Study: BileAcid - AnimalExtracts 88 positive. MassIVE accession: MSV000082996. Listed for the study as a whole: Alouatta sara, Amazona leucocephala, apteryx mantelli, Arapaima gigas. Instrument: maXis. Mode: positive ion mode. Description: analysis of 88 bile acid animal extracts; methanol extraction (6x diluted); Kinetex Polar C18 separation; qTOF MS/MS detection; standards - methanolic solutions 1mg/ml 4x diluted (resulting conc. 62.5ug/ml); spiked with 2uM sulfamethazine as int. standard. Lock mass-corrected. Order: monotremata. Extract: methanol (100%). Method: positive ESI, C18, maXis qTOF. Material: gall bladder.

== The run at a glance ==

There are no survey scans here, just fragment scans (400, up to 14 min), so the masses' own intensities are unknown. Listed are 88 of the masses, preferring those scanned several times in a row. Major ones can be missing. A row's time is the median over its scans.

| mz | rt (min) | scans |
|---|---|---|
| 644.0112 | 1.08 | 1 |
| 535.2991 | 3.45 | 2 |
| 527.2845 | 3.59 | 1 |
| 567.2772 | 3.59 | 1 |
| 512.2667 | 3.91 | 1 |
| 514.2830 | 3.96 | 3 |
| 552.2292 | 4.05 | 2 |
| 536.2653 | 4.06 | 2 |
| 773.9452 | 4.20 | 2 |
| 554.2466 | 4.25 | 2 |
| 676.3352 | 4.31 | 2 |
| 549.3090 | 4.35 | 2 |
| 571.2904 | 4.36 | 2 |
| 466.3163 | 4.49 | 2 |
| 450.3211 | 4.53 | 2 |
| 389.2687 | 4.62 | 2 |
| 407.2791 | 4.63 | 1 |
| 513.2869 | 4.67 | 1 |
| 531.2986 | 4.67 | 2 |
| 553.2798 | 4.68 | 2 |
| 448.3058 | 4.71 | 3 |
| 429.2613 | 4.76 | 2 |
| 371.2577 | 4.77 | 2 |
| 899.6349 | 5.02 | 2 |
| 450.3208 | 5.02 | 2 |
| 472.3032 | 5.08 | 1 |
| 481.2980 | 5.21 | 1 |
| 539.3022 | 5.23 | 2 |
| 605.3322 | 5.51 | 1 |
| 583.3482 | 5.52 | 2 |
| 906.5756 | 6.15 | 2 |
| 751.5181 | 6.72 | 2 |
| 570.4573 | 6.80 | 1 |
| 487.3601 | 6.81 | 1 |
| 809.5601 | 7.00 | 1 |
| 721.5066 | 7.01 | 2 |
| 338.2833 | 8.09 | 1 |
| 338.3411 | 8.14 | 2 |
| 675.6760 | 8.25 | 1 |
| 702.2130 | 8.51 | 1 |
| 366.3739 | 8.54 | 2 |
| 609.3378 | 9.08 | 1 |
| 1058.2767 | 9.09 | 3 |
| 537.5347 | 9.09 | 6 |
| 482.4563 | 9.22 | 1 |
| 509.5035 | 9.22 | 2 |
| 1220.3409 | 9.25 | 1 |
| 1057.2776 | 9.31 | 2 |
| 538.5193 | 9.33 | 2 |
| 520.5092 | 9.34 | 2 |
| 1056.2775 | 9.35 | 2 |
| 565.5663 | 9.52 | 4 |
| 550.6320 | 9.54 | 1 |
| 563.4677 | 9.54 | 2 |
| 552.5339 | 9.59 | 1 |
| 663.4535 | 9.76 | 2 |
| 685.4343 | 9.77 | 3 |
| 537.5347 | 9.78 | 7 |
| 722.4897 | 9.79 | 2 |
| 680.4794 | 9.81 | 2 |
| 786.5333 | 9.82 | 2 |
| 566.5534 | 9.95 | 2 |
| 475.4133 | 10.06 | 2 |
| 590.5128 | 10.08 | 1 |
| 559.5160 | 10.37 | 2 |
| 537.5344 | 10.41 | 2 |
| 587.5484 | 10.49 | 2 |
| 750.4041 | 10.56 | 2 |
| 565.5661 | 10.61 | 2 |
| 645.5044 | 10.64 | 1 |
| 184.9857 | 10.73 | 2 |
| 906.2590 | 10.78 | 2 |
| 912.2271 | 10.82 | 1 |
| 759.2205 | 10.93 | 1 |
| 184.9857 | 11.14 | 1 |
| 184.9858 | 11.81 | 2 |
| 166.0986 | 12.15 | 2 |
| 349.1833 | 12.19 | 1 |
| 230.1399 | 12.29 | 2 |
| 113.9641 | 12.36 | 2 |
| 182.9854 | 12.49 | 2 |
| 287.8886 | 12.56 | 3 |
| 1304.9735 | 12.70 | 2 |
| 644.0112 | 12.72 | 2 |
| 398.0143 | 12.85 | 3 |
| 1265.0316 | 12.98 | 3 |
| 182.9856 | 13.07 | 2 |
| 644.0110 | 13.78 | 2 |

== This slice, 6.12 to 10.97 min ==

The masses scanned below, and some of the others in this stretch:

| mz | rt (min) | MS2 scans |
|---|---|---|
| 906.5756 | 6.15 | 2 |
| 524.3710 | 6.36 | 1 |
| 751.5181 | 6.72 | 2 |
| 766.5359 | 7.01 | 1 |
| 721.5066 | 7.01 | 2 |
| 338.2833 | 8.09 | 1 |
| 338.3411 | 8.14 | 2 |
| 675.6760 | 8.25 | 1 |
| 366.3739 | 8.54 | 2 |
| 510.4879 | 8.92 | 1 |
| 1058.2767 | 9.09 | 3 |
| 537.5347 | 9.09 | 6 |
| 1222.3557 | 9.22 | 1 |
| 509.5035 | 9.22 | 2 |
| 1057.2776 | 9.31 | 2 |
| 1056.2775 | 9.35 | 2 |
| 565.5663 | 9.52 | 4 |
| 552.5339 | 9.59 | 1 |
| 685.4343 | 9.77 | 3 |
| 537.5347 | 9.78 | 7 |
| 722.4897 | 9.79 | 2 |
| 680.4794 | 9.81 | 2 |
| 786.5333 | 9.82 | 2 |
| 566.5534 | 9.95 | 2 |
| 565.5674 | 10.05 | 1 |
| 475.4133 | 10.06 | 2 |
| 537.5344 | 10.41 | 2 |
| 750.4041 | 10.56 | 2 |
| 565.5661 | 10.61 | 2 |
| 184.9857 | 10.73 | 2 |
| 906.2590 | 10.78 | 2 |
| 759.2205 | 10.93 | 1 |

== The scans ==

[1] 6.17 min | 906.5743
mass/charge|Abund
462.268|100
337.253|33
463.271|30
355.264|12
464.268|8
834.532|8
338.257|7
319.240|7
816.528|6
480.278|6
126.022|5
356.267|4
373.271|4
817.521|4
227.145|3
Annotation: [M+H]+ of C50H83NO11S; best candidate, uncertain: CC(CCC(=O)OC1CCC2(C)C(C1)CC(O)C1C2CC(O)C2(C)C(C(C)CCC(=O)NCCS(=O)(=O)O)CCC12)C1CCC2C3C(O)CC4CC(O)CCC4(C)C3CC(O)C12C. Estimated probability 0.67. Likely class: Steroids and steroid derivatives.
Structure candidates for C50H83NO11S [M+H]+, most likely first: 67% CC(CCC(=O)OC1CCC2(C)C(C1)CC(O)C1C2CC(O)C2(C)C(C(C)CCC(=O)NCCS(=O)(=O)O)CCC12)C1CCC2C3C(O)CC4CC(O)CCC4(C)C3CC(O)C12C; 12% CC(CCC(=O)NCCS(=O)(=O)OC1CCC2(C)C(C1)CC(O)C1C2CC(O)C2(C)C(C(C)CCC(=O)O)CCC12)C1CCC2C3C(O)CC4CC(O)CCC4(C)C3CC(O)C12C; 21% none of these
Assigned peaks: 834.532 = C50H76NO7S+; 816.528 = C43H78NO11S+; 480.278 = C26H42NO5S+; 464.268 = C22H42NO7S+; 355.264 = C24H35O2+; 337.253 = C24H33O+; 126.022 = C2H8NO3S+

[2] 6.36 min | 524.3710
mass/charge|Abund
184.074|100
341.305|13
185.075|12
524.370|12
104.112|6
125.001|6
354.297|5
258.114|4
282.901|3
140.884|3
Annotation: Ion formula C26H55NO7P+; adduct and structure open. Estimated probability 0.98. Likely class: Glycerophospholipids. A better scan would help confirm this.
Assigned peaks: 524.370 = C26H55NO7P+ (precursor); 341.305 = C21H41O3+; 184.074 = C5H15NO4P+; 125.001 = C2H6O4P+

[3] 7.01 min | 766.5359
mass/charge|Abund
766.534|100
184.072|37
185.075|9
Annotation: Ion formula C43H77NO8P+; adduct and structure open. Estimated probability 0.95. Likely class: Glycerophospholipids. A better scan would help confirm this.
Assigned peaks: 766.534 = C43H77NO8P+ (precursor)

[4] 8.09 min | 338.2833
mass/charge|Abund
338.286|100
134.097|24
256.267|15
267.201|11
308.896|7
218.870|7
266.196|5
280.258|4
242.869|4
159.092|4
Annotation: Fragments with one fitting formula: 134.097 C9H12N+. Formula: undetermined. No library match.

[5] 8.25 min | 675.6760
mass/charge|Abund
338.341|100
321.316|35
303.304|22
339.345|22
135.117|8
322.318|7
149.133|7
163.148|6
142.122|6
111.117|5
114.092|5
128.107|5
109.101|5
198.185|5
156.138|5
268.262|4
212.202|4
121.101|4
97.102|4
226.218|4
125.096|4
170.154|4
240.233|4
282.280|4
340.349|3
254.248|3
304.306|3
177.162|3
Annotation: Ion formula C44H87N2O2+; adduct and structure open. Estimated probability 0.99. Likely class: Fatty Acyls.
Assigned peaks: 338.341 = C22H44NO+; 321.316 = C22H41O+; 303.304 = C22H39+; 268.262 = C17H34NO+; 198.185 = C12H24NO+; 163.148 = C12H19+; 156.138 = C9H18NO+; 149.133 = C11H17+; 142.122 = C8H16NO+; 135.117 = C10H15+; 128.107 = C7H14NO+; 125.096 = C8H13O+; 121.101 = C9H13+; 114.092 = C6H12NO+; 111.117 = C8H15+; 109.101 = C8H13+

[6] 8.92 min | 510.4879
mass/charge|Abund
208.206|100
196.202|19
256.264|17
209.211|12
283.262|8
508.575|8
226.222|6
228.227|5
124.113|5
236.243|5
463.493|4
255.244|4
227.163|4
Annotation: Likely the lipid Cer 32:1;O2 (C32H63NO3, [M+H]+). A better scan would help confirm this. Estimated probability 0.78.
Assigned peaks: 283.262 = C18H35O2+; 256.264 = C16H34NO+; 208.206 = C14H26N+

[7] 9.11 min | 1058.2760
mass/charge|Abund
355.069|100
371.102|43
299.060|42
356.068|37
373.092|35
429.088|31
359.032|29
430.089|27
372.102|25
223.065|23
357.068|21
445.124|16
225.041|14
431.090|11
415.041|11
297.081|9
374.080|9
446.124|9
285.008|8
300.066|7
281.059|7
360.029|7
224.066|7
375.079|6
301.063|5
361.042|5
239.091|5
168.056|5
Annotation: Reads as siloxane background ion. Estimated probability 0.95.

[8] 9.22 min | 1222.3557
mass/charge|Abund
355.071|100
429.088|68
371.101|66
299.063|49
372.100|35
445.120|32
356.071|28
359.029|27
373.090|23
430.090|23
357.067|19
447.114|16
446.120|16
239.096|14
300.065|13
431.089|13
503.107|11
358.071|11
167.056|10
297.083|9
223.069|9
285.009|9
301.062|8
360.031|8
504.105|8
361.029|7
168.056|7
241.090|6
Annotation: Reads as siloxane background ion. Estimated probability 0.95.

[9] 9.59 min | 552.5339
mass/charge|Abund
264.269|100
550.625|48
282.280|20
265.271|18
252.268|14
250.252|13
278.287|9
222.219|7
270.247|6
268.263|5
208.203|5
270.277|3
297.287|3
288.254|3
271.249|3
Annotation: [M+H]+ of Cer 18:1;O2/17:0, C35H69NO3 (rule-based lipid annotation).
Assigned peaks: 268.263 = C17H34NO+; 264.269 = C18H34N+; 252.268 = C17H34N+; 250.252 = C17H32N+

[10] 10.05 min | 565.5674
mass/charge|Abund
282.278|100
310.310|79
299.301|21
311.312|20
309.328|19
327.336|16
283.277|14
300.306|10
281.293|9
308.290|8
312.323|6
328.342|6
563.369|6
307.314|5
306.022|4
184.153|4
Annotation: Tentatively N-[2-(hexadecanoylamino)ethyl]octadecanamide, CCCCCCCCCCCCCCCCCC(=O)NCCNC(=O)CCCCCCCCCCCCCCC or a related isomer (C36H72N2O2, [M+H]+). A better scan would help confirm this. Estimated probability 0.55.
Assigned peaks: 327.336 = C20H43N2O+; 310.310 = C20H40NO+; 282.278 = C18H36NO+

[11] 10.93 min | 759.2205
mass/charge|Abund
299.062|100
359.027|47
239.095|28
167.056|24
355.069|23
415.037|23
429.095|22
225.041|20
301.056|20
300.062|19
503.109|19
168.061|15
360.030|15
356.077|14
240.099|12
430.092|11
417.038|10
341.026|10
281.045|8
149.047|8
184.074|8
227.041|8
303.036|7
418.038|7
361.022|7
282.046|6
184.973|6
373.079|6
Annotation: Reads as siloxane background ion. Estimated probability 0.95.

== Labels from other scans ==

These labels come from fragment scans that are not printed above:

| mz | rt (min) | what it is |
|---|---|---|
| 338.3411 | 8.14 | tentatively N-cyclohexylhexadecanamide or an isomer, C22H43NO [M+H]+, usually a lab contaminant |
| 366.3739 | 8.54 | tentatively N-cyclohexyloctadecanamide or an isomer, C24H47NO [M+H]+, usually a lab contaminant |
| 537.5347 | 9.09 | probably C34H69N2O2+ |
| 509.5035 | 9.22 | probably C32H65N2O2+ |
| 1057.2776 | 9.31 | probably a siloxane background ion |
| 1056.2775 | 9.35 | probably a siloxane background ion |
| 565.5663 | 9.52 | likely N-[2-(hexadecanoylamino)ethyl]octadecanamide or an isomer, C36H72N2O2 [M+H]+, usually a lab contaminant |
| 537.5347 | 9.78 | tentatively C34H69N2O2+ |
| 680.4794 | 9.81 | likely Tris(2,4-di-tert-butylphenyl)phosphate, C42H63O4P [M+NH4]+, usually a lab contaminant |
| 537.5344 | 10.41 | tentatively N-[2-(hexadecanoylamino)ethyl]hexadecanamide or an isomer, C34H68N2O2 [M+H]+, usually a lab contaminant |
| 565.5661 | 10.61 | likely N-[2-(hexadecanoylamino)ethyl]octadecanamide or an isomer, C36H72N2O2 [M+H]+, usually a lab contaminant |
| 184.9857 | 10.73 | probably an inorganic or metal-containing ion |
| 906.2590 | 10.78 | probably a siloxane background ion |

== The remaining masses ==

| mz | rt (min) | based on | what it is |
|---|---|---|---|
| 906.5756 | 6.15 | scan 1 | tentatively CC(CCC(=O)OC1CCC2(C)C(C1)CC(O)C1C2CC(O)C2(C)C(C(C)CCC(=O)NCCS(=O)(=O)O)CCC12)C1CCC2C3C(O)CC4CC(O)CCC4(C)C3CC(O)C12C, C50H83NO11S [M+H]+ |
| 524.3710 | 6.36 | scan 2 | probably C26H55NO7P+ |
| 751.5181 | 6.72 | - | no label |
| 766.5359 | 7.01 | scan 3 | probably C43H77NO8P+ |
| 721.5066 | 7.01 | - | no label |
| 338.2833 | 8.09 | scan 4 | no label |
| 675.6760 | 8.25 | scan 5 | C44H87N2O2+ |
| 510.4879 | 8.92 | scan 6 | likely Cer 32:1;O2, C32H63NO3 [M+H]+ |
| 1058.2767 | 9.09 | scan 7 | probably a siloxane background ion |
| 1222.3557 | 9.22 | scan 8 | probably a siloxane background ion |
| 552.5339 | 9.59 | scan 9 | Cer 18:1;O2/17:0, C35H69NO3 [M+H]+ |
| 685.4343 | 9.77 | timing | probably [M+Na]+ of the molecule that gives 680.4794 (likely Tris(2,4-di-tert-butylphenyl)phosphate), usually a lab contaminant |
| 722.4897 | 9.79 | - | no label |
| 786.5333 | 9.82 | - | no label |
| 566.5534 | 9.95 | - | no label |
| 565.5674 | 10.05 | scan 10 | tentatively N-[2-(hexadecanoylamino)ethyl]octadecanamide or an isomer, C36H72N2O2 [M+H]+, usually a lab contaminant |
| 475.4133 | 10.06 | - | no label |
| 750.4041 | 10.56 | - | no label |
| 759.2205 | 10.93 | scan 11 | probably a siloxane background ion |

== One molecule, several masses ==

- At 9.81 min, 2 masses probably come from one molecule, likely Tris(2,4-di-tert-butylphenyl)phosphate (C42H63O4P), usually a lab contaminant: 680.4794 [M+NH4]+ and 685.4343 [M+Na]+.